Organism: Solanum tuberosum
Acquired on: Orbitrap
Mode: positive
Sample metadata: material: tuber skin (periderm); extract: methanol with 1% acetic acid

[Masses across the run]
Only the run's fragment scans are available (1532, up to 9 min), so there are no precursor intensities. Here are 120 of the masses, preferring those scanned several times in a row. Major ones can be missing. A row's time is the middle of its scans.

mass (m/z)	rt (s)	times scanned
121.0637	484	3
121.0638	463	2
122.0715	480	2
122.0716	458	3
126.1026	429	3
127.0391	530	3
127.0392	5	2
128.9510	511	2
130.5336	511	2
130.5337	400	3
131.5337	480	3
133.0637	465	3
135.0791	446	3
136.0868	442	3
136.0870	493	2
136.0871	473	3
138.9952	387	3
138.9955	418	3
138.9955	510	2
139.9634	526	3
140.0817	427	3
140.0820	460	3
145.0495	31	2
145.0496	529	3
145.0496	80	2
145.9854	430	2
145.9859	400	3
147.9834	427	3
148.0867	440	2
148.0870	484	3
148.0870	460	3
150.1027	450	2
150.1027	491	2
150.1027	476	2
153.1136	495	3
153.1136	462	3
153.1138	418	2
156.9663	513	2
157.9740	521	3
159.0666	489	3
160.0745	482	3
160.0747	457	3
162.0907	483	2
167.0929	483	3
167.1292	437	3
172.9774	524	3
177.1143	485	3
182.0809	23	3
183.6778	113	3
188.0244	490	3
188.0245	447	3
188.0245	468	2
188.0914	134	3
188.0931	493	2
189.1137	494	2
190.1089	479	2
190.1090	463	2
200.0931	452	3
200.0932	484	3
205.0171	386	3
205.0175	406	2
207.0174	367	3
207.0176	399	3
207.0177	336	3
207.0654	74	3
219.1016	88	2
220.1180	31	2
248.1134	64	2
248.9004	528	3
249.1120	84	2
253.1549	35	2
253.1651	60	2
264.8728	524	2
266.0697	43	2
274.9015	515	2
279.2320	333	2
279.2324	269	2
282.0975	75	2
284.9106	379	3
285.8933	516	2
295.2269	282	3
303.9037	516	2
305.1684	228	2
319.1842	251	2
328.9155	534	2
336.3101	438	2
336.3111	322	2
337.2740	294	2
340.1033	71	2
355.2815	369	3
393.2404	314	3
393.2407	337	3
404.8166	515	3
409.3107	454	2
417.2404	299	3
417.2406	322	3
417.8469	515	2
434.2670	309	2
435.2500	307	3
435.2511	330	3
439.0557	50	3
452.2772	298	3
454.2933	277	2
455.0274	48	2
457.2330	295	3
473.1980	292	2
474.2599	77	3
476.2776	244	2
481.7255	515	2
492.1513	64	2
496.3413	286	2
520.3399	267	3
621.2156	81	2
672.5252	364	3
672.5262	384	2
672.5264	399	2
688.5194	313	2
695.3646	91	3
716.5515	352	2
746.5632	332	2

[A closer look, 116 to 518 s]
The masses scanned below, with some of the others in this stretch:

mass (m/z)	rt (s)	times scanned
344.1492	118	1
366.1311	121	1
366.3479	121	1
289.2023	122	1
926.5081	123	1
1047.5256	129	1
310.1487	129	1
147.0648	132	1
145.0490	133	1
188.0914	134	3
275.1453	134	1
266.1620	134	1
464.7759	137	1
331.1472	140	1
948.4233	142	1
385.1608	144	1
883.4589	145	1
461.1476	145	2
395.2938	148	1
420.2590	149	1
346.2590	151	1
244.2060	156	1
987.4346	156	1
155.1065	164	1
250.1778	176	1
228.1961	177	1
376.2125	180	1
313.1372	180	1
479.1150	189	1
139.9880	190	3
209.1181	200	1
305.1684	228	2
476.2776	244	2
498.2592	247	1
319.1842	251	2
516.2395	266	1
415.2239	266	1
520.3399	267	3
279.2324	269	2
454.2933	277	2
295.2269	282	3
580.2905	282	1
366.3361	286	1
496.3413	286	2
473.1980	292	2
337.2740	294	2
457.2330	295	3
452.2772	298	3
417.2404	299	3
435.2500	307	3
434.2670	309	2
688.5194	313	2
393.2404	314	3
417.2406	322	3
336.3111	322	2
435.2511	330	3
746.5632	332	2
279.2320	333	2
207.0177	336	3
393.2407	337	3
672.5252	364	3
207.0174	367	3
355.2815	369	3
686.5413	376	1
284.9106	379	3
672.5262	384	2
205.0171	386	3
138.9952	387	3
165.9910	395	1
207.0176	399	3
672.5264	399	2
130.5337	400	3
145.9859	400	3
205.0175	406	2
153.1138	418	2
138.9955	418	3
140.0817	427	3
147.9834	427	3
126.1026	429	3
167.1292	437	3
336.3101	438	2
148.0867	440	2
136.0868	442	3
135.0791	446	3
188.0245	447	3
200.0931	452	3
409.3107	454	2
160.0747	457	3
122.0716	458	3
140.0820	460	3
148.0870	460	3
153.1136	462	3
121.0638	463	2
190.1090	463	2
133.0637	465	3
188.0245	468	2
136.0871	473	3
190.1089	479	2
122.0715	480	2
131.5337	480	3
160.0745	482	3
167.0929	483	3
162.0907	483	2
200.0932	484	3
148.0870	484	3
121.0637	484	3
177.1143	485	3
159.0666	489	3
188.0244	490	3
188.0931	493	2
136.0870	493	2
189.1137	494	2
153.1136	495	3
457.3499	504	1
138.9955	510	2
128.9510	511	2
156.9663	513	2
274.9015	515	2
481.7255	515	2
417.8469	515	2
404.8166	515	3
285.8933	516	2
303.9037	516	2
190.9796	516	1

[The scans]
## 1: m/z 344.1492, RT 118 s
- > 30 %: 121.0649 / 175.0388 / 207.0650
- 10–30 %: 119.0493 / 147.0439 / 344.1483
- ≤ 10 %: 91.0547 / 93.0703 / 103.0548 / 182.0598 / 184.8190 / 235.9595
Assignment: Putatively N-trans-Sinapoyltyramine (C19H21NO5, [M+H]+): COc1cc(C=CC(=O)NCCc2ccc(O)cc2)cc(OC)c1O.
Assigned peaks:
  344.1483 C19H22NO5+ precursor
  207.0650 C11H11O4+ (*C(=O)C=Cc1cc(OC)c(O)c(OC)c1)
  175.0388 C10H7O3+
  147.0439 C9H7O2+ coumaroyl acylium
  121.0649 C8H9O+ (*CCc1ccc(O)cc1)
  119.0493 C8H7O+
  91.0547 C7H7+ benzyl/tropylium

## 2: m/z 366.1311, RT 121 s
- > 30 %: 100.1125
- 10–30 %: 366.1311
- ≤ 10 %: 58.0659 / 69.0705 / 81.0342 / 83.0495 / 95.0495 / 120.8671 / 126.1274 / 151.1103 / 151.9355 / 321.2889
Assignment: Elutes with scan 1, and together they fit one molecule, C19H21NO5, as [M+H]+ there and [M+Na]+ here. Going by this scan only: Tentatively n-feruloyl-3-methoxytyramine, COc1cc(C=CC(=O)NCCc2ccc(O)c(OC)c2)ccc1O (C19H21NO5, [M+Na]+). This ion alone may not settle the call. (p = 0.62).
Assigned peaks:
  366.1311 C19H21NNaO5+ precursor
  100.1125 C6H14N+
  81.0342 C5H5O+

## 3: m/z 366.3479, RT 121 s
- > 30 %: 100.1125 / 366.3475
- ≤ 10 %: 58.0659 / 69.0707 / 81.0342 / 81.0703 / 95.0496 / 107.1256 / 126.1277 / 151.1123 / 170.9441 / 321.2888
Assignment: Tentative formulas, best first: C22H44N3O+ 0.76. The first would be C22H43N3O as [M+H]+. Assuming C22H44N3O+: fragment formulas: 126.1277 C8H16N+, 100.1125 C6H14N+.

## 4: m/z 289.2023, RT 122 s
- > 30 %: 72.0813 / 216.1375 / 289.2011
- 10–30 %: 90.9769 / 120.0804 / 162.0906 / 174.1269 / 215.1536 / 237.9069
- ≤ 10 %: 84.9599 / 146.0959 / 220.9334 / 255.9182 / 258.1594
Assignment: Precursor loses CH5N to 258.1594. Tentative formulas, best first: C16H25N4O+ 0.82. The first would be C16H24N4O as [M+H]+. Assuming C16H25N4O+: assigned ions: 258.1594 C15H20N3O+, 215.1536 C14H19N2+, 174.1269 C12H16N+, 146.0959 C10H12N+, 120.0804 C8H10N+, 72.0813 C4H10N+.

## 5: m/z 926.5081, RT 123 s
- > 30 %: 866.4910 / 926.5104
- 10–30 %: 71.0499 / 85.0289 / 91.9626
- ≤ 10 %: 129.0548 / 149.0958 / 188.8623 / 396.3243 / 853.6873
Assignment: Best ion formula, uncertain: C47H76NO17+. (p = 0.72).
Assigned peaks:
  926.5104 C47H76NO17+ precursor
  866.4910 C45H72NO15+ (loss of C2H4O2)
  149.0958 C10H13O+
  129.0548 C6H9O3+
  85.0289 C4H5O2+
  71.0499 C4H7O+

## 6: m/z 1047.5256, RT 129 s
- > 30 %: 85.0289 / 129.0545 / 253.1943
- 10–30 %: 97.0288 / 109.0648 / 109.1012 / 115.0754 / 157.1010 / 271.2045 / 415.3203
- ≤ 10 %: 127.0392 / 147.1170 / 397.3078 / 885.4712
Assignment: Small ions: 157.1010 C12H13+, 147.1170 C11H15+, 109.1012 C8H13+, 85.0289 C4H5O2+.

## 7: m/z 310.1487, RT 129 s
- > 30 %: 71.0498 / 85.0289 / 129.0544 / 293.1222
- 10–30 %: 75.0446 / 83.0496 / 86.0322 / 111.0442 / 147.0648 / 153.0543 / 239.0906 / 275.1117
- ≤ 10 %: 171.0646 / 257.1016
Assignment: Precursor loses NH3 to 293.1222, H2O + NH3 to 275.1117. Tentative formulas, best first: C12H24NO8+ 0.76; C16H24NO3S+ 0.13. The first would be C12H20O8 as [M+NH4]+. Assuming C12H24NO8+: peaks explained: 293.1222 C12H21O8+, 275.1117 C12H19O7+, 257.1016 C12H17O6+, 239.0906 C12H15O5+, 153.0543 C8H9O3+, 147.0648 C6H11O4+, 129.0544 C6H9O3+, 111.0442 C6H7O2+, 85.0289 C4H5O2+, 83.0496 C5H7O+, 75.0446 C3H7O2+, 71.0498 C4H7O+.

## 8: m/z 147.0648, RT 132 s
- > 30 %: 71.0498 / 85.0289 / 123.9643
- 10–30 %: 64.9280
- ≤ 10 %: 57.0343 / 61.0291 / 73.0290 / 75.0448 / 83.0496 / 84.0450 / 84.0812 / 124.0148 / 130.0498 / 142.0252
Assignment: Ion formula C6H11O4+; adduct and structure open. Much of the strong signal is not assigned to this ion.

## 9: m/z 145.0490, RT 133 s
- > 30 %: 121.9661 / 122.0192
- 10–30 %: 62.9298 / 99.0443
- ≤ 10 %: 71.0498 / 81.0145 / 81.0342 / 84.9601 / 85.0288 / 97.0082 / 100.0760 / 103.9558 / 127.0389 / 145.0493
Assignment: Ion formula C6H9O4+; adduct and structure open. Possibly formed in the source. Much of the strong signal is not assigned to this ion.

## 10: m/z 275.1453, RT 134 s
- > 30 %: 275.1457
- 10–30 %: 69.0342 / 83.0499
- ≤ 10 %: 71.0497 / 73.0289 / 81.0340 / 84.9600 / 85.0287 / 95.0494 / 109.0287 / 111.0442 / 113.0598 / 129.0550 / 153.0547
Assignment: Small ions: 83.0499 C5H7O+, 73.0289 C3H5O2+, 69.0342 C4H5O+. Tentative formulas, best first: C11H24NaO6+ 0.09.

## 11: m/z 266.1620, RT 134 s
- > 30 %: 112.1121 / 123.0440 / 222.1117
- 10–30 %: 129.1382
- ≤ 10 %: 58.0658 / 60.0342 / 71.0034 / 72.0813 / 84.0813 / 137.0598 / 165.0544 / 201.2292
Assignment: Small ions: 129.1382 C7H17N2+, 112.1121 C7H14N+, 72.0813 C4H10N+, 58.0658 C3H8N+. Tentative formulas, best first: C12H20N5O2+ 0.45.

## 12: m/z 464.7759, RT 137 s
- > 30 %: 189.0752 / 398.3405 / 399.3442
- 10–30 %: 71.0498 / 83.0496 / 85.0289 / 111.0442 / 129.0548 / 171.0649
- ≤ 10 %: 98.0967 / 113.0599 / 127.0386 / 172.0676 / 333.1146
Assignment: Small ions: 98.0967 C6H12N+, 85.0289 C4H5O2+, 71.0498 C4H7O+.

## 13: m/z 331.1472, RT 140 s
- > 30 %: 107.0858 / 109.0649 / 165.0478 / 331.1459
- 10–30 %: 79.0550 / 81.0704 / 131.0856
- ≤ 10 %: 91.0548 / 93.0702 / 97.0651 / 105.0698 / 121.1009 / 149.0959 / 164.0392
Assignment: Best ion formula, uncertain: C18H23N2O2S+. (p = 0.65).
Assigned peaks:
  331.1459 C18H23N2O2S+ precursor
  165.0478 C8H9N2S+
  149.0959 C10H13O+
  131.0856 C10H11+
  121.1009 C9H13+
  109.0649 C7H9O+
  107.0858 C8H11+
  97.0651 C6H9O+
  93.0702 C7H9+
  91.0548 C7H7+
  81.0704 C6H9+
  79.0550 C6H7+

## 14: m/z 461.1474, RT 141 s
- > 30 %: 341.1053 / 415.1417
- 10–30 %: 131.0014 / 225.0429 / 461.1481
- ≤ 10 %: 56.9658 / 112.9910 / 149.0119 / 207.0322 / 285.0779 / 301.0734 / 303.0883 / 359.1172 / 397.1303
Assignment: Precursor loses CH2O2 to 415.1417. Tentative formulas, best first: C23H26ClN2O6+ 0.16.

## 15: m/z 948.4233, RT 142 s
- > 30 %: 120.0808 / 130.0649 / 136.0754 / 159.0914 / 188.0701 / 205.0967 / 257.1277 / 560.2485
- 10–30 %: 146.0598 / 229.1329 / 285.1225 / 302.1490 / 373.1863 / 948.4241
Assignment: Likely formula C49H57N9O11 ([M+H]+, ion C49H58N9O11+). (p = 0.89). Likely class: Carboxylic acids and derivatives.
Assigned peaks:
  948.4241 C49H58N9O11+ precursor
  205.0967 C11H13N2O2+
  188.0701 C11H10NO2+
  159.0914 C10H11N2+
  146.0598 C9H8NO+
  136.0754 C8H10NO+
  130.0649 C9H8N+
  120.0808 C8H10N+

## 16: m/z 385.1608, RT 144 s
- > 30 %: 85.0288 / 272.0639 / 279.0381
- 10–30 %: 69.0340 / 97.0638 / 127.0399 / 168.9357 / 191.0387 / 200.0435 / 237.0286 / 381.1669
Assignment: Small ions: 127.0399 C6H7O3+, 85.0288 C4H5O2+. Tentative formulas, best first: C17H25N2O8+ 0.13.

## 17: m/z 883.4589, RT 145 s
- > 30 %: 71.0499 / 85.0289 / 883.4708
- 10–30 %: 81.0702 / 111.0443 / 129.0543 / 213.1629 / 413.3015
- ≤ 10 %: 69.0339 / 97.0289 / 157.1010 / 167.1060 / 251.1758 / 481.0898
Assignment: Small ions: 157.1010 C12H13+, 85.0289 C4H5O2+, 81.0702 C6H9+, 71.0499 C4H7O+.

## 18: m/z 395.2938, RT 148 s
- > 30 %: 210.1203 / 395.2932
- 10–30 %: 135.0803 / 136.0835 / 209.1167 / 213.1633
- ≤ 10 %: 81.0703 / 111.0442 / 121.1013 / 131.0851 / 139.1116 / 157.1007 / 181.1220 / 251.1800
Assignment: Best ion formula, uncertain: C27H39O2+. This ion alone may not settle the call. (p = 0.85).
Assigned peaks:
  395.2932 C27H39O2+ precursor
  251.1800 C19H23+
  213.1633 C16H21+
  181.1220 C11H17O2+
  157.1007 C12H13+
  139.1116 C9H15O+
  135.0803 C9H11O+
  131.0851 C10H11+
  121.1013 C9H13+
  111.0442 C6H7O2+
  81.0703 C6H9+

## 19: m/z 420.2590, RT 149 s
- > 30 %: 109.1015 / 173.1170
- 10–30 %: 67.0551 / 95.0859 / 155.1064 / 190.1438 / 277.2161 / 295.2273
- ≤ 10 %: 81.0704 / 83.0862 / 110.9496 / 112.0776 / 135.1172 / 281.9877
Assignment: Best ion formula, uncertain: C20H38NO8+. (p = 0.54).
Assigned peaks:
  295.2273 C18H31O3+
  277.2161 C18H29O2+
  190.1438 C9H20NO3+
  173.1170 C9H17O3+
  155.1064 C9H15O2+
  135.1172 C10H15+
  109.1015 C8H13+
  95.0859 C7H11+
  83.0862 C6H11+
  81.0704 C6H9+
  67.0551 C5H7+

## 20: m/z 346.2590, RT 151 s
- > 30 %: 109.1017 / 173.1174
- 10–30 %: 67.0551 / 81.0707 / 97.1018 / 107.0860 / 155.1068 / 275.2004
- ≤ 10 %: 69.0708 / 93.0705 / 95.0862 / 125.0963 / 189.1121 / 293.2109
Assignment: Likely formula C18H32O5 ([M+NH4]+, ion C18H36NO5+). (p = 0.86).
Assigned peaks:
  293.2109 C18H29O3+ (loss of 2 H2O + NH3)
  275.2004 C18H27O2+
  189.1121 C9H17O4+
  173.1174 C9H17O3+
  155.1068 C9H15O2+
  125.0963 C8H13O+
  109.1017 C8H13+
  107.0860 C8H11+
  97.1018 C7H13+
  95.0862 C7H11+
  93.0705 C7H9+
  81.0707 C6H9+
  69.0708 C5H9+
  67.0551 C5H7+

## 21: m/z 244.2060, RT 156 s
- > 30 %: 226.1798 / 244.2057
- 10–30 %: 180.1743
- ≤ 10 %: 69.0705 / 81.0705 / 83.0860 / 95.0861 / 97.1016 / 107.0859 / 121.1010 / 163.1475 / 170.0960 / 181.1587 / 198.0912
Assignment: Small ions: 121.1010 C9H13+, 107.0859 C8H11+, 97.1016 C7H13+, 95.0861 C7H11+, 83.0860 C6H11+, 81.0705 C6H9+, 69.0705 C5H9+.

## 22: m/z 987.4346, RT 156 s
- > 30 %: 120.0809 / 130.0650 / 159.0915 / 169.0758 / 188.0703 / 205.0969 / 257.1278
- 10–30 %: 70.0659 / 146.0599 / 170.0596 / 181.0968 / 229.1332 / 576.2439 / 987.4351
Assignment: Best ion formula, uncertain: C51H59N10O11+. (p = 0.58).
Assigned peaks:
  987.4351 C51H59N10O11+ precursor
  229.1332 C14H17N2O+
  205.0969 C11H13N2O2+
  188.0703 C11H10NO2+
  181.0968 C9H13N2O2+
  170.0596 C11H8NO+
  169.0758 C11H9N2+
  159.0915 C10H11N2+
  146.0599 C9H8NO+
  130.0650 C9H8N+
  120.0809 C8H10N+
  70.0659 C4H8N+

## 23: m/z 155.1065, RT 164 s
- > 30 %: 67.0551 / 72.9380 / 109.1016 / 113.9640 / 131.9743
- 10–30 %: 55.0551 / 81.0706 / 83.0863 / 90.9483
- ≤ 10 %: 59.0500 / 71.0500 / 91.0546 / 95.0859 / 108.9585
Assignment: Likely formula C9H14O2 ([M+H]+, ion C9H15O2+). Much of the strong signal is not assigned to this ion.

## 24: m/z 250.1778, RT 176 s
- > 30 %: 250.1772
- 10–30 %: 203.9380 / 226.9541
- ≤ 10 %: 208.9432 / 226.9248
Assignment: Likely inorganic or metal-containing ion. (p = 0.80)

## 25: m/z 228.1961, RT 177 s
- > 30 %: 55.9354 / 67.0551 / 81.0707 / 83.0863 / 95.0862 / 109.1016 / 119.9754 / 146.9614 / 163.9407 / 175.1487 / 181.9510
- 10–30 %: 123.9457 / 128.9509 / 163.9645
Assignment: Ion formula C13H26NO2+; adduct and structure open. A better scan would help confirm this. Much of the strong signal is not assigned to this ion.

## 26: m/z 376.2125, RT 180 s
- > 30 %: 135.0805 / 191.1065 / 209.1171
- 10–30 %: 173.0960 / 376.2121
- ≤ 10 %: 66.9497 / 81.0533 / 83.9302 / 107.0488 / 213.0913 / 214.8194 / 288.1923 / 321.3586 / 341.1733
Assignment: [M+NH4]+ of C21H26O5, probably Bisphenol A (2,3-dihydroxypropyl) glycidyl ether, CC(C)(c1ccc(OCC(O)CO)cc1)c1ccc(OCC2CO2)cc1. (p = 0.86). Likely class: Benzene and substituted derivatives.
Assigned peaks:
  376.2121 C21H30NO5+ precursor
  341.1733 C21H25O4+ (loss of H2O + NH3)
  213.0913 C14H13O2+
  209.1171 C12H17O3+ (*C(C)(C)c1ccc(OCC(O)CO)cc1)
  191.1065 C12H15O2+ (*C(C)(C)c1ccc(OCC2CO2)cc1)
  173.0960 C12H13O+
  135.0805 C9H11O+
  107.0488 C7H7O+
Candidates for C21H26O5 [M+NH4]+, with the chance of each:
  Bisphenol A (2,3-dihydroxypropyl) glycidyl ether, CC(C)(c1ccc(OCC(O)CO)cc1)c1ccc(OCC2CO2)cc1: 0.86
  other: 0.14

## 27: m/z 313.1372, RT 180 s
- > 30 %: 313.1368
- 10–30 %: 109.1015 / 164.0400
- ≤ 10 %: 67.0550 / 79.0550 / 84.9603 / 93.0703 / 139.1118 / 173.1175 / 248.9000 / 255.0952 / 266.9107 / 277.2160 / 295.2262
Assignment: Best ion formula, uncertain: C18H21N2OS+. (p = 0.60).
Assigned peaks:
  313.1368 C18H21N2OS+ precursor
  255.0952 C15H15N2S+ (loss of C3H6O)
  164.0400 C8H8N2S+•
  139.1118 C9H15O+
  109.1015 C8H13+
  93.0703 C7H9+
  79.0550 C6H7+
  67.0550 C5H7+

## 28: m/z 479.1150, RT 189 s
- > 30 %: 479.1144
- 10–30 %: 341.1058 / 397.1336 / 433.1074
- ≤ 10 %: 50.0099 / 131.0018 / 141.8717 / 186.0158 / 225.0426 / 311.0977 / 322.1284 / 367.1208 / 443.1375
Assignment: Precursor loses HCl to 443.1375. Tentative formulas, best first: C23H25Cl2N2O5+ 0.08.

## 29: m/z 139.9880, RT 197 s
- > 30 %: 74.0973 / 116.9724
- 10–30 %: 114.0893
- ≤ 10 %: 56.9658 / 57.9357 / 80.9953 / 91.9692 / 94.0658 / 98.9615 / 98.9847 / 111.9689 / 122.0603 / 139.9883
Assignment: Likely inorganic or metal-containing ion. A better scan would help confirm this. (p = 0.78)

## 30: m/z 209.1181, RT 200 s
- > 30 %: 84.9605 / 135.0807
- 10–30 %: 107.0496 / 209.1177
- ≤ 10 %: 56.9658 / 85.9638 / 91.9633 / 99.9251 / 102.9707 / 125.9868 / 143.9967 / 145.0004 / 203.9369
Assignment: Best ion formula, uncertain: C12H17O3+. The call may need more than this one scan. (p = 0.82).
Assigned peaks:
  209.1177 C12H17O3+ precursor
  135.0807 C9H11O+ (loss of C3H6O2)
  107.0496 C7H7O+

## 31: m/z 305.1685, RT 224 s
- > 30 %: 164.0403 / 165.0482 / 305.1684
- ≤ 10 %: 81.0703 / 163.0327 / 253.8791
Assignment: Small ions: 81.0703 C6H9+. Tentative formulas, best first: C17H25N2OS+ 0.45.

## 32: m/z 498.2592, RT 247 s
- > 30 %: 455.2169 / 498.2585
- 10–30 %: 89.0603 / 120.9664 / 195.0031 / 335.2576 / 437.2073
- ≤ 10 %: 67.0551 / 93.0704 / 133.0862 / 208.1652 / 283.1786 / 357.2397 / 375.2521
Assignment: A weak lead: LPE 18:3, C23H42NO7P, [M+Na]+. (p = 0.61).
Assigned peaks:
  498.2585 C23H42NNaO7P+ precursor
  455.2169 C21H37NaO7P+ (loss of C2H5N)
  437.2073 C21H35NaO6P+ (loss of C2H7NO)
  375.2521 C21H36NaO4+
  357.2397 C21H34NaO3+
  195.0031 C3H9NaO6P+
  133.0862 C6H13O3+
  93.0704 C7H9+
  89.0603 C4H9O2+
  67.0551 C5H7+

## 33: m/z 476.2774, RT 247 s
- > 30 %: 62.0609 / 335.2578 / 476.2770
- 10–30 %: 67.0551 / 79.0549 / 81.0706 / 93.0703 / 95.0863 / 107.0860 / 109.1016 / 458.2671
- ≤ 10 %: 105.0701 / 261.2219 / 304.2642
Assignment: Comes out with scan 32, and the two masses fit one molecule, C23H42NO7P, as [M+Na]+ there and [M+H]+ here. Level 3: LPE 18:3 | C23H42NO7P | [M+H]+.
Assigned peaks:
  476.2770 C23H43NO7P+ precursor
  458.2671 C23H41NO6P+ (loss of H2O)
  335.2578 C21H35O3+
  304.2642 C20H34NO+
  261.2219 C18H29O+
  109.1016 C8H13+
  107.0860 C8H11+
  105.0701 C8H9+
  95.0863 C7H11+
  93.0703 C7H9+
  81.0706 C6H9+
  79.0549 C6H7+
  67.0551 C5H7+
  62.0609 C2H8NO+

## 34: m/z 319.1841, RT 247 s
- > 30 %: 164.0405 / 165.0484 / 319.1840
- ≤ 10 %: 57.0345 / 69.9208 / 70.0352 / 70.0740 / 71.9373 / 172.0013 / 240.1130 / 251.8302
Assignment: Small ions: 57.0345 C3H5O+. Tentative formulas, best first: C18H27N2OS+ 0.16.

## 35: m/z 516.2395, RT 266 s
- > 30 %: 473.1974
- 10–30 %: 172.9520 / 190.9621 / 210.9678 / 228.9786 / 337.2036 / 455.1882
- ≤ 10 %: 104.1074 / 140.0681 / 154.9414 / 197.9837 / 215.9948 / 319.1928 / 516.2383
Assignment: Small ions: 104.1074 C5H14NO+. Tentative formulas, best first: C26H39NNaO6S+ 0.09.

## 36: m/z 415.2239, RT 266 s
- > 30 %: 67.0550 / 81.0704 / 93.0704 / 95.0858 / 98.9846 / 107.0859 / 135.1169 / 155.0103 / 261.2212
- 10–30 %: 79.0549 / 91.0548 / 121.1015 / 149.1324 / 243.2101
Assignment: Small ions: 149.1324 C11H17+, 135.1169 C10H15+, 121.1015 C9H13+, 107.0859 C8H11+, 95.0858 C7H11+, 93.0704 C7H9+, 91.0548 C7H7+, 81.0704 C6H9+, 79.0549 C6H7+, 67.0550 C5H7+. Tentative formulas, best first: C21H36O6P+ 0.46.

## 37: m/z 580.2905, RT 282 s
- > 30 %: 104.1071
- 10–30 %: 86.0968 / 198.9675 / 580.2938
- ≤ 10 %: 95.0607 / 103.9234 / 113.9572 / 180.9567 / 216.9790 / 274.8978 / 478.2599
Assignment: Small ions: 104.1071 C5H14NO+, 86.0968 C5H12N+.

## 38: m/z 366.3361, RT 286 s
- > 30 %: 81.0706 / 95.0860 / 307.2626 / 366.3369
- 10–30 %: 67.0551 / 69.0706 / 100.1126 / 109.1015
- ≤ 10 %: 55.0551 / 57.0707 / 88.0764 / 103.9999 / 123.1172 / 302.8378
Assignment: A weak lead: FA 18:2 ester of choline, C23H44NO2, [M]+. (p = 0.62).
Assigned peaks:
  366.3369 C23H44NO2+ precursor
  307.2626 C20H35O2+ (loss of C3H9N)
  123.1172 C9H15+
  109.1015 C8H13+
  100.1126 C6H14N+
  95.0860 C7H11+
  88.0764 C4H10NO+
  81.0706 C6H9+
  69.0706 C5H9+
  67.0551 C5H7+
  57.0707 C4H9+
  55.0551 C4H7+

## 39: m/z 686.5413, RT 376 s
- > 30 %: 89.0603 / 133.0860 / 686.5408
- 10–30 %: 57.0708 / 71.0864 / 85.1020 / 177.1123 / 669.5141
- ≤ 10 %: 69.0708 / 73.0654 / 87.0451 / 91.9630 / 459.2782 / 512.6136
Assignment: [M+NH4]+ of C35H72O11; a weak lead is CCCCCCCCCCCCCCCOCCOCCOCCOCCOCCOCCOCCOCCOCCOCCO or something close to it. (p = 0.52). Likely class: Organooxygen compounds.
Assigned peaks:
  686.5408 C35H76NO11+ precursor
  669.5141 C35H73O11+ (loss of NH3)
  459.2782 C20H43O11+
  177.1123 C8H17O4+
  133.0860 C6H13O3+
  89.0603 C4H9O2+
  87.0451 C4H7O2+
  85.1020 C6H13+
  73.0654 C4H9O+
  71.0864 C5H11+
  69.0708 C5H9+
  57.0708 C4H9+
Candidates for C35H72O11 [M+NH4]+, with the chance of each:
  CCCCCCCCCCCCCCCOCCOCCOCCOCCOCCOCCOCCOCCOCCOCCO: 0.40
  other: 0.60

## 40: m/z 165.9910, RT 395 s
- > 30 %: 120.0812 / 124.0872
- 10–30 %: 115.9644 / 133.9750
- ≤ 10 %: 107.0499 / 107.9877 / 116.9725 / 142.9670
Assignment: No confident match or formula.

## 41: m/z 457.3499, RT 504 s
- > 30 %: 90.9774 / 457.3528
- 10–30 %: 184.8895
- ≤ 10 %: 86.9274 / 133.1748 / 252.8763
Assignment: Ion formula C24H50NaO6+; adduct and structure open. This ion alone may not settle the call.

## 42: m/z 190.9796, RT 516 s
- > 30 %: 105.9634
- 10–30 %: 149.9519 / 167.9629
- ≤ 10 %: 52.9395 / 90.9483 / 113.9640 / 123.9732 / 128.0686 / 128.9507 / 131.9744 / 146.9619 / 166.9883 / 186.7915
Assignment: Likely inorganic or metal-containing ion. (p = 0.80)

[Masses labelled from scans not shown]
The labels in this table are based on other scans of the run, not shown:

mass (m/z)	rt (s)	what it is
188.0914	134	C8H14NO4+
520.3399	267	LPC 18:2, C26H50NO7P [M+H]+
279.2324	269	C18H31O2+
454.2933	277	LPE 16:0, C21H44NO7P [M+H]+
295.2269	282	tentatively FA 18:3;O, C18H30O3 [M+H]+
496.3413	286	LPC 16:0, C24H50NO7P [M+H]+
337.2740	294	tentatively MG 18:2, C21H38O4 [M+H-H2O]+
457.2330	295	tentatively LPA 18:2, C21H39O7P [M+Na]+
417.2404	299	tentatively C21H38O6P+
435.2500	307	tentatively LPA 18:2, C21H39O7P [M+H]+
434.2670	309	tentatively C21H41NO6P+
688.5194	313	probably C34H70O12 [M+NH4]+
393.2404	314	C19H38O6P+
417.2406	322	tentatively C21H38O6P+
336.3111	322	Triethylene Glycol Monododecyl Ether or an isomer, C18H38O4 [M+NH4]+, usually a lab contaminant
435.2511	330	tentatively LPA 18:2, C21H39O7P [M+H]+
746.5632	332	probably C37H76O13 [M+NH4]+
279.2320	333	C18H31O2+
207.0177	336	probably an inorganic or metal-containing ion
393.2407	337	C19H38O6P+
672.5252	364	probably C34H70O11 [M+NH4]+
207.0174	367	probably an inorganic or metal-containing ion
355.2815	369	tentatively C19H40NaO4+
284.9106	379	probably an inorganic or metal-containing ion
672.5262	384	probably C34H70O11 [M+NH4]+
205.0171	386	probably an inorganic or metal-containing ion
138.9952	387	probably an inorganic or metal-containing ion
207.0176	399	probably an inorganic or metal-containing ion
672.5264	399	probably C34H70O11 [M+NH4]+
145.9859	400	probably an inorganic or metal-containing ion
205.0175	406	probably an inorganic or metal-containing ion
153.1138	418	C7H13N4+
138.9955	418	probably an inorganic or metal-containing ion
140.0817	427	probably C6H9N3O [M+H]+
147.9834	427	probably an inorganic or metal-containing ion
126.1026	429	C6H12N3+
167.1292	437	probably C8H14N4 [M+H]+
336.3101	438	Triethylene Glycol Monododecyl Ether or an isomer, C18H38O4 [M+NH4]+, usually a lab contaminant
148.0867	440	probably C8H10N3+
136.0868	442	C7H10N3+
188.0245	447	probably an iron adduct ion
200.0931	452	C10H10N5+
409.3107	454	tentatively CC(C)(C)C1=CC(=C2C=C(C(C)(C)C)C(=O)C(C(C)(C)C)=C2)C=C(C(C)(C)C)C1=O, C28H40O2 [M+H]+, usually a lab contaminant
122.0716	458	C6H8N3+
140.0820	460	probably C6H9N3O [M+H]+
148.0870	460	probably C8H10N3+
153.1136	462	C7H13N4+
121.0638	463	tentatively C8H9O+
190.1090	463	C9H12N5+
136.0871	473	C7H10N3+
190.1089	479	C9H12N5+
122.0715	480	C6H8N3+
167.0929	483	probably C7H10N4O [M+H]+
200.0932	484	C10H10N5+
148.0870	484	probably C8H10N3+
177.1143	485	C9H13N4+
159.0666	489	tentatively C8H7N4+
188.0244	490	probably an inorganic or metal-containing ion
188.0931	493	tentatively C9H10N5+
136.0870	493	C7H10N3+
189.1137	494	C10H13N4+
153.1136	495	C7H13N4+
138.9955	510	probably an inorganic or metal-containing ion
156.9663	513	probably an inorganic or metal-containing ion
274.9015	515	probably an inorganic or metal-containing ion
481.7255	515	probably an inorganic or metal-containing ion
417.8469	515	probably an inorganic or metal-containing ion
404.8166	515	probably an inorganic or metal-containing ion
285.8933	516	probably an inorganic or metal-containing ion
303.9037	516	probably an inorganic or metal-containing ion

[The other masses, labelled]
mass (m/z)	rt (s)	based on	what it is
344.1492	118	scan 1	putatively N-trans-Sinapoyltyramine, C19H21NO5 [M+H]+
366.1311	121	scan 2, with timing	tentatively n-feruloyl-3-methoxytyramine, C19H21NO5 [M+Na]+, though it may just be [M+Na]+ of the molecule that gives 344.1492 (putatively N-trans-Sinapoyltyramine)
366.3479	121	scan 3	unknown
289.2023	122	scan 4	unknown
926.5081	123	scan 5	tentatively C47H76NO17+
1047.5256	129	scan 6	unknown
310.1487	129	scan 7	unknown
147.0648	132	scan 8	probably C6H11O4+ (the spectrum may be mixed)
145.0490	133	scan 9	probably C6H9O4+ (the spectrum may be mixed)
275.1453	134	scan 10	unknown
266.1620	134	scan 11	unknown
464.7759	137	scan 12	unknown
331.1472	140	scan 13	tentatively C18H23N2O2S+
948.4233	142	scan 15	probably C49H57N9O11 [M+H]+
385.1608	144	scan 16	unknown
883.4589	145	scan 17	unknown
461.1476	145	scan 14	unknown
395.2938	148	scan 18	tentatively C27H39O2+
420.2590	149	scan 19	tentatively C20H38NO8+
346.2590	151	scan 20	probably C18H32O5 [M+NH4]+
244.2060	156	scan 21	unknown
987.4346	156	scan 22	tentatively C51H59N10O11+
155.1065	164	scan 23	probably C9H14O2 [M+H]+ (the spectrum may be mixed)
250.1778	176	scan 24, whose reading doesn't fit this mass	unknown
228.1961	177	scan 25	probably C13H26NO2+ (the spectrum may be mixed)
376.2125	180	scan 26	likely Bisphenol A (2,3-dihydroxypropyl) glycidyl ether, C21H26O5 [M+NH4]+, usually a lab contaminant
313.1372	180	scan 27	tentatively C18H21N2OS+
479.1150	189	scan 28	unknown
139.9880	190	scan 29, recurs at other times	probably an inorganic or metal-containing ion (perhaps background, or a peak's tail)
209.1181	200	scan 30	tentatively C12H17O3+
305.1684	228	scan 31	unknown
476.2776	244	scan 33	LPE 18:3, C23H42NO7P [M+H]+
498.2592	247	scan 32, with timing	probably [M+Na]+ of the molecule that gives 476.2776 (LPE 18:3)
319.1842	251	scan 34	unknown
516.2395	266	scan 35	unknown
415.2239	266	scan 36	unknown
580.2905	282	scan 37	unknown
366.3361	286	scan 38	tentatively FA 18:2 ester of choline, C23H44NO2 [M]+
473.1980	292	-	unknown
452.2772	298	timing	probably [M+NH4]+ of the molecule that gives 457.2330 (tentatively LPA 18:2)
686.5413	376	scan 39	tentatively CCCCCCCCCCCCCCCOCCOCCOCCOCCOCCOCCOCCOCCOCCOCCO or an isomer, C35H72O11 [M+NH4]+, usually a lab contaminant
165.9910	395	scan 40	unknown
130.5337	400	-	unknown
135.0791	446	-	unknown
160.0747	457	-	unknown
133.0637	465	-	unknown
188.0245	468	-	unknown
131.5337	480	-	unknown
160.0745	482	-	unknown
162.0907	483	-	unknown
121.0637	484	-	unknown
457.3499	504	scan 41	probably C24H50NaO6+
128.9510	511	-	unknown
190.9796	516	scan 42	probably an inorganic or metal-containing ion

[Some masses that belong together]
- At 244 s, 2 masses probably come from one molecule, LPE 18:3 (C23H42NO7P): 476.2776 [M+H]+ and 498.2592 [M+Na]+.
- At 295 s, 2 masses probably come from one molecule, tentatively LPA 18:2 (C21H39O7P): 457.2330 [M+Na]+ and 452.2772 [M+NH4]+.